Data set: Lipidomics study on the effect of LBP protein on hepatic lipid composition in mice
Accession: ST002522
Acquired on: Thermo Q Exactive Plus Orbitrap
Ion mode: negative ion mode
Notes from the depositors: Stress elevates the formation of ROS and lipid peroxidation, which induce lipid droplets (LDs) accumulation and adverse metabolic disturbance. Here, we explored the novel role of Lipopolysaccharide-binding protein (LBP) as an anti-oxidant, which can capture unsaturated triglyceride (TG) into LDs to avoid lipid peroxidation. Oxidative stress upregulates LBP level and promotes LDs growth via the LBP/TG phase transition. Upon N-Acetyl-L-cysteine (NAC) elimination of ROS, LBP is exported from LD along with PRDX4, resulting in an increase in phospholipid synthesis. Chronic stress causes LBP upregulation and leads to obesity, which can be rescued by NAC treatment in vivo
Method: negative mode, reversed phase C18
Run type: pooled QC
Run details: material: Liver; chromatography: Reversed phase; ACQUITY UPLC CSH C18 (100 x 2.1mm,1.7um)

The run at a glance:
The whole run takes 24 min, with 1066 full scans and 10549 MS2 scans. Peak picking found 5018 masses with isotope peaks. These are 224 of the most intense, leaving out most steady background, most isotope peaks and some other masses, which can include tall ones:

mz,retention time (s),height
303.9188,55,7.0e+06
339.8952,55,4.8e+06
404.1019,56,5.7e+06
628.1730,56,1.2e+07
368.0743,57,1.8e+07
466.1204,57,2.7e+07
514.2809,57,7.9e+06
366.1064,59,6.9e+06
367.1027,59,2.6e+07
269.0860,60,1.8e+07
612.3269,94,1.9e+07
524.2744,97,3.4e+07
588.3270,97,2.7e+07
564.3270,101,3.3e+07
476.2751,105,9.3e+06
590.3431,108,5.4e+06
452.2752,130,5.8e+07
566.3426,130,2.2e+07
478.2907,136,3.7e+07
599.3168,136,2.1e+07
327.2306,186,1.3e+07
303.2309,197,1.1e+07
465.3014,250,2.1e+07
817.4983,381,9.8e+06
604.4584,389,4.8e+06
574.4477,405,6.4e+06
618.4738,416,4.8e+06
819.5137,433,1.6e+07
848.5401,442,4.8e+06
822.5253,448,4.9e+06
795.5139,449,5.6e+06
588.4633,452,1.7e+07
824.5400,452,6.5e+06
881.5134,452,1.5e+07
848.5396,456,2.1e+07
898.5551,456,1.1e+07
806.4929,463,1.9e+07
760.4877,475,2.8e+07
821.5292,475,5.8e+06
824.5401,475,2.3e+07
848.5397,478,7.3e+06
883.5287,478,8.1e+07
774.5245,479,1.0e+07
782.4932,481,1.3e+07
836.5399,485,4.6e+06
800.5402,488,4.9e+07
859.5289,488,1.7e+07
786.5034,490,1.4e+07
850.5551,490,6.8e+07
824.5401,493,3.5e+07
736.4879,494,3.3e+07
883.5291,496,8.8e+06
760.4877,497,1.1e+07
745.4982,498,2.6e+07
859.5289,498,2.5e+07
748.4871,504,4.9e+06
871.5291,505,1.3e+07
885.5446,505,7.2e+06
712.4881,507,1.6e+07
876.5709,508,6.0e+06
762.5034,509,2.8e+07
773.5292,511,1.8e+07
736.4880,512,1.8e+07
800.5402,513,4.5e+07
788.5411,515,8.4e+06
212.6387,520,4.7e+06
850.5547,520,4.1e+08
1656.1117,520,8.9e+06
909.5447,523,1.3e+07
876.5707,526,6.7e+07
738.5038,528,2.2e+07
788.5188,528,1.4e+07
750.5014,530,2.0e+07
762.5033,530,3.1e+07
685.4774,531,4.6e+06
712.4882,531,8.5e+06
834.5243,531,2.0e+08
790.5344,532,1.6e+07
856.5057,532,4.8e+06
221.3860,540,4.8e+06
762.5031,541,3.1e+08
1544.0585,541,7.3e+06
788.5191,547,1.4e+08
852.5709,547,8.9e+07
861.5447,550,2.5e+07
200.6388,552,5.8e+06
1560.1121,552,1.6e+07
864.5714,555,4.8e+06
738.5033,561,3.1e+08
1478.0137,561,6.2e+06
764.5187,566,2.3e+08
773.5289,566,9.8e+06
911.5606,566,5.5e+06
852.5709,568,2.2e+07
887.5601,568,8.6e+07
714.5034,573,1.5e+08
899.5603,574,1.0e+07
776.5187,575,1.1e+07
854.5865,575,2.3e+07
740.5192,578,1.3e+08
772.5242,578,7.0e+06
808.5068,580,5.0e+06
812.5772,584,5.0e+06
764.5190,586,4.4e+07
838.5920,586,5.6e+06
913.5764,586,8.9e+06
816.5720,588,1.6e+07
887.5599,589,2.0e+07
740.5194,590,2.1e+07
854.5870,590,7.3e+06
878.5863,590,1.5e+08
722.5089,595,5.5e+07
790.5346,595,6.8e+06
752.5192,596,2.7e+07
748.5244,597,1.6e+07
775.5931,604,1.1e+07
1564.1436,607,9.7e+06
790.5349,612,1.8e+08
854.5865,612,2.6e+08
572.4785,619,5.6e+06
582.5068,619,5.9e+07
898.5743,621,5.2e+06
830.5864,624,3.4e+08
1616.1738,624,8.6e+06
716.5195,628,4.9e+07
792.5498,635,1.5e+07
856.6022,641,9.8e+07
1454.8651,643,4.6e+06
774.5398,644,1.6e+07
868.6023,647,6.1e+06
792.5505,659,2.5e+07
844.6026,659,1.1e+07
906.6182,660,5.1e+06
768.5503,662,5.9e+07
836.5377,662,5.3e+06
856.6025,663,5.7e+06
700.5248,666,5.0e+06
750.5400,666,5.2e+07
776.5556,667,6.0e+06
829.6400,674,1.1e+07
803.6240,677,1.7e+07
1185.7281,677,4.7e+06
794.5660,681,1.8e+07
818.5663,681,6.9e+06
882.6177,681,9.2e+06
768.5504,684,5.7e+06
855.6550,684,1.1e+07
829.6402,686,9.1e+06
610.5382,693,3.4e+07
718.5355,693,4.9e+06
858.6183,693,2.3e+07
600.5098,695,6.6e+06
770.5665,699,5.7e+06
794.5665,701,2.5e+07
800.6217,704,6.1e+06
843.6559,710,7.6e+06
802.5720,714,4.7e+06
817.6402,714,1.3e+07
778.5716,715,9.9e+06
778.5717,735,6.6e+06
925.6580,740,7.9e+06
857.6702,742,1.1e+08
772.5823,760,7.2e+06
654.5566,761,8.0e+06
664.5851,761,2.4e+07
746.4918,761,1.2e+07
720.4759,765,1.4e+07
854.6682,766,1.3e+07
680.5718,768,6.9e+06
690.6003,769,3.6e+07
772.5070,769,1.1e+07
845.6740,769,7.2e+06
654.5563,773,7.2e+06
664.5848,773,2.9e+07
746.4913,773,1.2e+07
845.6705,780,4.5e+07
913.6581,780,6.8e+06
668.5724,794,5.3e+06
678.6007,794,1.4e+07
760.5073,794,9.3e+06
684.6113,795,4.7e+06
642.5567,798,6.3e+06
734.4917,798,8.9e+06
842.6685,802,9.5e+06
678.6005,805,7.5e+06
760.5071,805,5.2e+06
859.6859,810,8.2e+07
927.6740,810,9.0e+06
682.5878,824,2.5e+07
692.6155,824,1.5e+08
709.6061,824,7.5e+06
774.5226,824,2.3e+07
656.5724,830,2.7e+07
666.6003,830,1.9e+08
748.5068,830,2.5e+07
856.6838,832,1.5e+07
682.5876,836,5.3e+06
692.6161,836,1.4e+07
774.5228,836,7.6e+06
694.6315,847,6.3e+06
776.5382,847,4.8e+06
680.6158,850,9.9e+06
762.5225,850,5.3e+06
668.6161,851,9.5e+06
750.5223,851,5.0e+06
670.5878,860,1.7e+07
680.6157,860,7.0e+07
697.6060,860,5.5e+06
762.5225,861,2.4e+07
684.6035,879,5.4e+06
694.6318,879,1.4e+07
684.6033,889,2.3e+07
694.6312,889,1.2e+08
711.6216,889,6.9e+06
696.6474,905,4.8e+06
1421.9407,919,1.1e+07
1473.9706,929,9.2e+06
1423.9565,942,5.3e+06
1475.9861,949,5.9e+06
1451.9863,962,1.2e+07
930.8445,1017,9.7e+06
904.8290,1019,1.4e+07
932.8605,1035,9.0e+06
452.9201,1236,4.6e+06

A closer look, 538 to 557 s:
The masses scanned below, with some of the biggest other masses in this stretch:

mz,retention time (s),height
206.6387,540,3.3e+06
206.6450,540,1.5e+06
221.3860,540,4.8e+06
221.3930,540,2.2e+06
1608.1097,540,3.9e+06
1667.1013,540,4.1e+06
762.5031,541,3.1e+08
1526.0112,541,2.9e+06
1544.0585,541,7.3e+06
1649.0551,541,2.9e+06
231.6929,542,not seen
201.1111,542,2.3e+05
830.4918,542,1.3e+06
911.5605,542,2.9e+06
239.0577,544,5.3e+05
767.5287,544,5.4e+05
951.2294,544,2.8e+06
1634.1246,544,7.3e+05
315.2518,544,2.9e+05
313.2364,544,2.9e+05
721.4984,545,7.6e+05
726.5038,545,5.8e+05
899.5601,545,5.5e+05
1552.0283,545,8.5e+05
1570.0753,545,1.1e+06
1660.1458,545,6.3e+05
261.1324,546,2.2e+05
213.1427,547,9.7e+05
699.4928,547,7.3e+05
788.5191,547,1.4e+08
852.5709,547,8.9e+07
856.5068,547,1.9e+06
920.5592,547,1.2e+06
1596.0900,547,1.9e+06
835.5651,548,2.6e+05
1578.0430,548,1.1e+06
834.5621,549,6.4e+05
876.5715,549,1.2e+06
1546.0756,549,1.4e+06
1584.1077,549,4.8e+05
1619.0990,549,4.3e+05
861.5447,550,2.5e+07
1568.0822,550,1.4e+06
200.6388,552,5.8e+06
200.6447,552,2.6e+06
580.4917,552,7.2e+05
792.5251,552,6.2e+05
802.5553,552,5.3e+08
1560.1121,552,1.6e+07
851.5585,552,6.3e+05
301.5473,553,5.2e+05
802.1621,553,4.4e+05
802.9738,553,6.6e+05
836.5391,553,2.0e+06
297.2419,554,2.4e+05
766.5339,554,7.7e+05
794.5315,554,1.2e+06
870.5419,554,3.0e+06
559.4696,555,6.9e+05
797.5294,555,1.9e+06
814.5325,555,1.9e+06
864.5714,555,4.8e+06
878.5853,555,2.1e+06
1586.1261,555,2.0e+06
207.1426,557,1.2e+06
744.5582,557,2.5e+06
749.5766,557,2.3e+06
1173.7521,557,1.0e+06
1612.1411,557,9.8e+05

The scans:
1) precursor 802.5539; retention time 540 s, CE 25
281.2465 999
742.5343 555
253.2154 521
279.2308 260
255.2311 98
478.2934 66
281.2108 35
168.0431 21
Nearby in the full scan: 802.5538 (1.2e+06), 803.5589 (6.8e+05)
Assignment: Assigned ions: 742.5343 C41H77NO8P-, 281.2465 C18H33O2-. The fragments point to phosphatidylcholine: PC 16:1_18:1, C42H80NO8P, [M+HCOO]-.

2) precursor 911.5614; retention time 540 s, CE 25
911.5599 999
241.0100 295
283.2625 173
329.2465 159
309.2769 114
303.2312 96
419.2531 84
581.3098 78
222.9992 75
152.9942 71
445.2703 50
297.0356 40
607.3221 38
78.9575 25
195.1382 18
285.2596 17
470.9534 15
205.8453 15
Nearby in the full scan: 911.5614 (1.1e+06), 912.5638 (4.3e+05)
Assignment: Peaks explained: 329.2465 C22H33O2-, 309.2769 C20H37O2-, 283.2625 C18H35O2-, 241.0100 C6H10O8P-. Lipid: PI 40:5 (C49H85O13P, [M-H]-).

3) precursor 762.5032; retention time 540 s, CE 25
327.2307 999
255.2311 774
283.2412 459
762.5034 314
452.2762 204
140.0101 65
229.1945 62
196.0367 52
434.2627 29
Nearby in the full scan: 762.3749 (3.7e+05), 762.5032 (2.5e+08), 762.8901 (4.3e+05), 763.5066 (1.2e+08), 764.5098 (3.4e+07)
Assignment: Peaks explained: 327.2307 C22H31O2-, 283.2412 C21H31-, 255.2311 C16H31O2-, 229.1945 C17H25-, 196.0367 C5H11NO5P-, 140.0101 C2H7NO4P-. PE 16:0_22:6, C43H74NO8P, [M-H]-; phosphatidylethanolamine by its class-specific fragments.

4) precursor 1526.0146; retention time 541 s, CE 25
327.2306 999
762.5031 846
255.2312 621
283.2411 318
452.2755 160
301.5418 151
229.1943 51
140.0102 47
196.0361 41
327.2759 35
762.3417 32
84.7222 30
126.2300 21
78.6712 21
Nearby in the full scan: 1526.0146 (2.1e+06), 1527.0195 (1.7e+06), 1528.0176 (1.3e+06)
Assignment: Appears at about the same time as scan 3, and together they fit one molecule, C43H74NO8P, as [M-H]- there and [2M-H]- here. So this ion is probably C86H147N2O16P2-.

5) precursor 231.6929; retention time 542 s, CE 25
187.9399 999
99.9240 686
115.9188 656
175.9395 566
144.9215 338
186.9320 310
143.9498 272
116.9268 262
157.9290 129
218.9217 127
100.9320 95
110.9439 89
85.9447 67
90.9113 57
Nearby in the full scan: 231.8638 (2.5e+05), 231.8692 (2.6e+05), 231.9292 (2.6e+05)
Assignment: Likely inorganic or metal-containing ion. (p = 0.65)

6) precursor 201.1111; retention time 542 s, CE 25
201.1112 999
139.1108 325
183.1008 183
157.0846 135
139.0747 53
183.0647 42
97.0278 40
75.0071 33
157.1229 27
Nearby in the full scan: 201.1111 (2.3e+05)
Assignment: Mass differences fit H2O to 183.1008. Assigned product ions: 183.1008 C10H15O3-, 139.1108 C9H15O-, 139.0747 C8H11O2-, 97.0278 C5H5O2-. Best ion formula, uncertain: C10H17O4-. (p = 0.69)

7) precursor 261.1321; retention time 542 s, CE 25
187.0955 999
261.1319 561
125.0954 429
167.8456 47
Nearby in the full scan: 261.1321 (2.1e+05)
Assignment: Ion formula C12H21O6-; adduct and structure open. A better scan would help confirm this. (p = 0.92)

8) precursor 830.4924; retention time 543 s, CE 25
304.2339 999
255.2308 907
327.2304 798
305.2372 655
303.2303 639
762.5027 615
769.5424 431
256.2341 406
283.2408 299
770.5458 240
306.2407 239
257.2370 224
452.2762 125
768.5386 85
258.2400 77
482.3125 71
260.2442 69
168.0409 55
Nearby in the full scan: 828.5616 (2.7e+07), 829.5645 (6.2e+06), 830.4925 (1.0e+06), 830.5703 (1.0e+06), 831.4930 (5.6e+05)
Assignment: Comes out with scan 3, and together they fit one molecule, C43H74NO8P, as [M-H]- there and [M-H+HCOONa]- here. So this ion is probably C44H74NNaO10P-.

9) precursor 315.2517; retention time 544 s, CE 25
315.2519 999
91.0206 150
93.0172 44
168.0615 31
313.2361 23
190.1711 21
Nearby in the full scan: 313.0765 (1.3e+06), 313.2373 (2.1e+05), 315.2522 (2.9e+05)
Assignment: Best ion formula, uncertain: C18H35O4-. A better scan would help confirm this.

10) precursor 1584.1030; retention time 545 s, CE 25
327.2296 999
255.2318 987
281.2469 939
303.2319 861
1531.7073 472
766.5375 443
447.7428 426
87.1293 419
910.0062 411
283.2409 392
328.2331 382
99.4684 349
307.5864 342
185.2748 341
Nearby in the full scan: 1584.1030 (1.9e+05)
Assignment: Assigned product ions: 327.2296 C22H31O2-, 283.2409 C21H31-, 281.2469 C18H33O2-, 255.2318 C16H31O2-. Likely formula C87H160O17P2 ([M+HCOO]-, ion C88H161O19P2-).

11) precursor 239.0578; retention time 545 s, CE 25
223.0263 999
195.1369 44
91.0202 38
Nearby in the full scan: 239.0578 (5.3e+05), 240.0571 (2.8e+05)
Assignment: Ranked ion formulas (unconfirmed): C11H12ClN2O2-, score 0.72. Top candidate: [M-H]- of C11H13ClN2O2.

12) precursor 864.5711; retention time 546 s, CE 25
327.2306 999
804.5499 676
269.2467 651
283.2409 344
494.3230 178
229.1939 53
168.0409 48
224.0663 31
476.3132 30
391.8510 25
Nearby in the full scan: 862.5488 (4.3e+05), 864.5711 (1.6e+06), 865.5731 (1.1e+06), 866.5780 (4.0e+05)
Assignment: Assigned product ions: 804.5499 C46H79NO8P-, 327.2306 C22H31O2-, 269.2467 C17H33O2-. Level 3: PC 17:0_22:6 | C47H82NO8P | [M+HCOO]-. Double-bond positions are not determined.

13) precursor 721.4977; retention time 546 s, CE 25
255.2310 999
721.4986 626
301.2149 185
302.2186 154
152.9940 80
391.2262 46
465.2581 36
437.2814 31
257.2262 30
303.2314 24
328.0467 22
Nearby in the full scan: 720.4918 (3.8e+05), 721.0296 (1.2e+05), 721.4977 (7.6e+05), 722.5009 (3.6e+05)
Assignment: Fragment formulas: 301.2149 C20H29O2-, 255.2310 C16H31O2-, 152.9940 C3H6O5P-. phosphatidylglycerol (or its isomer BMP); PG 16:0_16:0; C38H75O10P; [M-H]-.

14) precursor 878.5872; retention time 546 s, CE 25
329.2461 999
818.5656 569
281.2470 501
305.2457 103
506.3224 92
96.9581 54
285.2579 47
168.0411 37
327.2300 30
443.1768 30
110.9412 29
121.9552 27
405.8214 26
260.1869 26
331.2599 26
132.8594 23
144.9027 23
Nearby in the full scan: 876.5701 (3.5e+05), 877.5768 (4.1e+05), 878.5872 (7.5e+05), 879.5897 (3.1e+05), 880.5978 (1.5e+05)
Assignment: Peaks explained: 818.5656 C47H81NO8P-, 329.2461 C22H33O2-, 281.2470 C18H33O2-. PC 18:1_22:5, C48H84NO8P, [M+HCOO]-; phosphatidylcholine by its class-specific fragments.

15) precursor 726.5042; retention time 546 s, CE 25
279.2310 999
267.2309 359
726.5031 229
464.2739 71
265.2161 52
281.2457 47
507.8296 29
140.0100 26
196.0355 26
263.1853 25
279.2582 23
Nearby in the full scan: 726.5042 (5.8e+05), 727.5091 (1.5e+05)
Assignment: Peaks explained: 464.2739 C22H43NO7P-, 279.2310 C18H31O2-, 267.2309 C17H31O2-. Fragments are those of a phosphatidylethanolamine. Mass fits PE 17:1_18:2, C40H74NO8P, as [M-H]-.

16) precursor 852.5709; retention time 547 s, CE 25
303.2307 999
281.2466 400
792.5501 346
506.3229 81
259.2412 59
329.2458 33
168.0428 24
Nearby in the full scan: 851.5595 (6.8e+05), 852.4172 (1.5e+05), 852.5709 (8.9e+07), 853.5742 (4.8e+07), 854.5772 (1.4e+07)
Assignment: [M+HCOO]- of PC 18:1_20:4, C46H82NO8P (rule-based lipid annotation).

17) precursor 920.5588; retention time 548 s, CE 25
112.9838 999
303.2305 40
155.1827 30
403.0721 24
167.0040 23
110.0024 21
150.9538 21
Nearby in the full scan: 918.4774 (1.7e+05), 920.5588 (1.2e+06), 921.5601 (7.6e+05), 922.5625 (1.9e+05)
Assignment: Elutes with scan 16, and together they fit one molecule, C46H82NO8P, as [M+HCOO]- there and [M+HCOO+HCOONa]- here. So this ion is probably C48H84NNaO12P-.

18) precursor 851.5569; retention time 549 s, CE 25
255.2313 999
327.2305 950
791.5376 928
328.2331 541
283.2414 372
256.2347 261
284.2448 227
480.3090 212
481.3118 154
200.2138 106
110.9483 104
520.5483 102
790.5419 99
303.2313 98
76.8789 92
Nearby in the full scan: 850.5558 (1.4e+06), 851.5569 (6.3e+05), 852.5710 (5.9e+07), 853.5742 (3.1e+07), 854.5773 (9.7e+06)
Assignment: [M+HCOO]- of PC 38:6, C46H80NO8P. The selected precursor is its M+1 isotope peak. (p = 0.92)

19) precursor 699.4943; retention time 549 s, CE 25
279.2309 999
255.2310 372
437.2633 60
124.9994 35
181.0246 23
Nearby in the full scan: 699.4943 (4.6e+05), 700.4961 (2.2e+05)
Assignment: Fragment formulas: 437.2633 C21H42O7P-, 279.2309 C18H31O2-, 255.2310 C16H31O2-. Likely formula C39H73O8P ([M-H]-, ion C39H72O8P-). (p = 0.99)

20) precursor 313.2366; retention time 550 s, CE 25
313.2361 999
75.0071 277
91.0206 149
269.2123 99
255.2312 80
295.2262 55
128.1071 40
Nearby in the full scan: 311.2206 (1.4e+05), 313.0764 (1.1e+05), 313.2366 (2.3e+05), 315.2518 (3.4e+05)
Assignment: Mass differences fit H2O to 295.2262. Best ion formula, uncertain: C18H33O4-. A better scan would help confirm this.

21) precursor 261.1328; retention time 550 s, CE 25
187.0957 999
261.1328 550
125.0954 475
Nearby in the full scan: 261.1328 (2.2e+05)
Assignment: Peaks explained: 187.0957 C9H15O4-, 125.0954 C8H13O-. Ion formula C12H21O6-; adduct and structure open. (p = 1.00) Likely class: Hydroxy acids and derivatives.

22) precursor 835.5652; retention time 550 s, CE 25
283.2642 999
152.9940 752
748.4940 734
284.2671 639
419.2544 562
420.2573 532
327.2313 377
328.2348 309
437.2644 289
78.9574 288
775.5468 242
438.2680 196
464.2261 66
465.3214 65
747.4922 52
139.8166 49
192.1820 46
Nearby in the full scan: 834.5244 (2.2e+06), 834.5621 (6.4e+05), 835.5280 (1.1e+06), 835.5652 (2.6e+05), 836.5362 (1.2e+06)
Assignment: Ion formula C47H81NO9P-; adduct and structure open. The selected precursor is its M+1 isotope peak. The spectrum may be mixed.

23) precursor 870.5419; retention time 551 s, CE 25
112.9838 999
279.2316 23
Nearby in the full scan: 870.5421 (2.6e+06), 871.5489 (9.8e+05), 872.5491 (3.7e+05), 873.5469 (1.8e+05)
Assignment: Ion formula C44H82NNaO12P-; adduct and structure open. This ion alone may not settle the call. (p = 0.96)

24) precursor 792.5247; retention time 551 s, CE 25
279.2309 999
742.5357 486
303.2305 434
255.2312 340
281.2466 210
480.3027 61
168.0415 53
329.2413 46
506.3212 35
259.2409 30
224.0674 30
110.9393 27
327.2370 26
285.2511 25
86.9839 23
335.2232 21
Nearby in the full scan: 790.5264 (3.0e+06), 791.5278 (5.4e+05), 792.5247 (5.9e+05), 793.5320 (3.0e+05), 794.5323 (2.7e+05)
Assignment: Elutes with scan 1, and the two masses fit one molecule, C42H80NO8P, as [M+HCOO]- there and [M+Cl]- here. Fragments: 303.2305 C20H31O2-, 279.2309 C18H31O2-. A weak lead: PC 34:2, C42H80NO8P, [M+Cl]-. (p = 0.52)

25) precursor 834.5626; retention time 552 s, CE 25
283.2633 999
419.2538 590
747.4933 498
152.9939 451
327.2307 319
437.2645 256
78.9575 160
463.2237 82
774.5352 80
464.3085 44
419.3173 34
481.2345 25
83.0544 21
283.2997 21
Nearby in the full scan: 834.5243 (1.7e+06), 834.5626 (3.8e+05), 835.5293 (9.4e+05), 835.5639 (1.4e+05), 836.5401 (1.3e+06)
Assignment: Likely formula C47H82NO9P ([M-H]-, ion C47H81NO9P-). (p = 0.95) Likely class: Glycerophospholipids. The spectrum may be mixed.
Ranked candidates for C47H82NO9P [M-H]-:
CCCCCC=CCC=CCC=CCC=CCC=CCCC(=O)OC(COC(=O)CCCCCCCCCCCCCCCCC)COP(=O)(O)OCC(N)C(C)=O: 0.48
not listed: 0.52

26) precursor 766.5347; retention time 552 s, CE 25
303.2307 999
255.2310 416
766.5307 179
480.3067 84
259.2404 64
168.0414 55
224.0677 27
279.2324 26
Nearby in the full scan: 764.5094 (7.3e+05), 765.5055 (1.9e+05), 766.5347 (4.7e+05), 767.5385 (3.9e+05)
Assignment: Assigned ions: 480.3067 C23H47NO7P-, 303.2307 C20H31O2-, 259.2404 C19H31-, 255.2310 C16H31O2-, 168.0414 C4H11NO4P-. Likely formula C43H78NO8P ([M-H]-, ion C43H77NO8P-). (p = 1.00). Likely class: Glycerophospholipids.
Ranked candidates for C43H78NO8P [M-H]-:
CCCCCC=CCC=CCC=CCC=CCCCC(=O)OC(COC(=O)CCCCCCCCCCCCCCC)COP(=O)(O)OCCN(C)C: 0.17
CCC=CCC=CCC=CCC=CCCCCCCC(=O)OCC(COP(=O)(O)OCCN(C)C)OC(=O)CCCCCCCCCCCCCCC: 0.06
not listed: 0.77

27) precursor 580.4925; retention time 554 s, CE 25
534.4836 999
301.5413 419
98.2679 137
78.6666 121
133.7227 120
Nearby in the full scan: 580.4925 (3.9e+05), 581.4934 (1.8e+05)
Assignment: Probably Cer 34:2;O2, C34H65NO3, as [M+HCOO]-. A better scan would help confirm this. (p = 0.78)

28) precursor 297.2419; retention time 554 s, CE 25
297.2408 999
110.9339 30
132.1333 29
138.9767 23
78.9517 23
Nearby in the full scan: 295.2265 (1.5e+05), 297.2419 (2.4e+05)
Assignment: Ion formula C18H33O3-; adduct and structure open.

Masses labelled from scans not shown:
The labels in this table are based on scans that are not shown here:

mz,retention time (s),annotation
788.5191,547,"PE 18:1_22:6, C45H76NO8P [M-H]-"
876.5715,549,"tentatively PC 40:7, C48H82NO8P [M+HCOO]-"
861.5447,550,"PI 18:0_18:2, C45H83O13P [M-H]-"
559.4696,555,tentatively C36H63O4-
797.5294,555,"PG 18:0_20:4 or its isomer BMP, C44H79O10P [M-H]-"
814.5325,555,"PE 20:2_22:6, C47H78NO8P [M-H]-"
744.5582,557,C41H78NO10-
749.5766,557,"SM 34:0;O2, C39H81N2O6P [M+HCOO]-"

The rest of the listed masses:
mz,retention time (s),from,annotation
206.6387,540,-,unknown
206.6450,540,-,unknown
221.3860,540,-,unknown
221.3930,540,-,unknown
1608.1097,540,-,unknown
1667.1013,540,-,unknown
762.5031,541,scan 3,"PE 16:0_22:6, C43H74NO8P [M-H]-"
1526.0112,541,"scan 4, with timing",probably [2M-H]- of the molecule that gives 762.5031 (PE 16:0_22:6)
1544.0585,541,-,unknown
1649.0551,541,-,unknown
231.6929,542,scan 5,"probably an inorganic or metal-containing ion (not in the survey scan, so doubtful)"
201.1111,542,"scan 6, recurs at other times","tentatively C10H17O4- (perhaps background, or a peak's tail)"
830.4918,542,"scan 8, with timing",probably [M-H+HCOONa]- of the molecule that gives 762.5031 (PE 16:0_22:6)
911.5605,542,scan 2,"PI 40:5, C49H85O13P [M-H]-"
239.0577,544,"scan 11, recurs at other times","unknown (perhaps background, or a peak's tail)"
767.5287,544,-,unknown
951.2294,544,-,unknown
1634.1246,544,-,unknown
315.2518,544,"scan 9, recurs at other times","tentatively C18H35O4- (perhaps background, or a peak's tail)"
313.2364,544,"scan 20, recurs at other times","tentatively C18H33O4- (perhaps background, or a peak's tail)"
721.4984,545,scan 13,"PG 16:0_16:0 or its isomer BMP, C38H75O10P [M-H]-"
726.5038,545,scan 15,"PE 17:1_18:2, C40H74NO8P [M-H]-"
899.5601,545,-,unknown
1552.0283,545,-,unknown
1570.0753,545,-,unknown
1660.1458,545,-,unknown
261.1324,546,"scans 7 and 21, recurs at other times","probably C12H21O6- (perhaps background, or a peak's tail)"
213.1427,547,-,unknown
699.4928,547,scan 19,probably C39H73O8P [M-H]-
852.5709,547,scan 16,"PC 18:1_20:4, C46H82NO8P [M+HCOO]-"
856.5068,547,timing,probably [M-H+HCOONa]- of the molecule that gives 788.5191 (PE 18:1_22:6)
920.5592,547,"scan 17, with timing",probably [M+HCOO+HCOONa]- of the molecule that gives 852.5709 (PC 18:1_20:4)
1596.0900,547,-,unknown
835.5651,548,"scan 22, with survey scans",probably an isotope peak of 834.5621
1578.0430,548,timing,probably [2M-H]- of the molecule that gives 788.5191 (PE 18:1_22:6)
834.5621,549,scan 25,probably C47H82NO9P [M-H]- (the spectrum may be mixed)
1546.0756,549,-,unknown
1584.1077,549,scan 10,probably C87H160O17P2 [M+HCOO]-
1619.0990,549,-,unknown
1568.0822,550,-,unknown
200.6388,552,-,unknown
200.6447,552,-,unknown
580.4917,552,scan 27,"likely Cer 34:2;O2, C34H65NO3 [M+HCOO]-"
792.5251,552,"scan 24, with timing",probably [M+Cl]- of the molecule that gives 802.5553 (PC 16:1_18:1)
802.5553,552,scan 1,"PC 16:1_18:1, C42H80NO8P [M+HCOO]-"
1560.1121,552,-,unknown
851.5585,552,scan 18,perhaps an isotope peak of C47H81NO10P-
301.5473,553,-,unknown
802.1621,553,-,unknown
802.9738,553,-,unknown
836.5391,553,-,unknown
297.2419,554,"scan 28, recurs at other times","probably C18H33O3- (perhaps background, or a peak's tail)"
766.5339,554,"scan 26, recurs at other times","probably C43H78NO8P [M-H]- (perhaps background, or a peak's tail)"
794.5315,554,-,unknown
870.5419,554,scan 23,probably C44H82NNaO12P-
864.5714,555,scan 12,"PC 17:0_22:6, C47H82NO8P [M+HCOO]-"
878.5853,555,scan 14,"PC 18:1_22:5, C48H84NO8P [M+HCOO]-"
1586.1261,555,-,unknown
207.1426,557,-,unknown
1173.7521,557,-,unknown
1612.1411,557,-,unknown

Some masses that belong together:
- At 541 s, 3 masses probably come from one molecule, PE 16:0_22:6 (C43H74NO8P): 762.5031 [M-H]-, 830.4918 [M-H+HCOONa]- and 1526.0112 [2M-H]-.
- At 547 s, 2 masses probably come from one molecule, PC 18:1_20:4 (C46H82NO8P): 852.5709 [M+HCOO]- and 920.5592 [M+HCOO+HCOONa]-.
- At 547 s, 3 masses probably come from one molecule, PE 18:1_22:6 (C45H76NO8P): 788.5191 [M-H]-, 856.5068 [M-H+HCOONa]- and 1578.0430 [2M-H]-.
- At 552 s, 2 masses probably come from one molecule, PC 16:1_18:1 (C42H80NO8P): 802.5553 [M+HCOO]- and 792.5251 [M+Cl]-.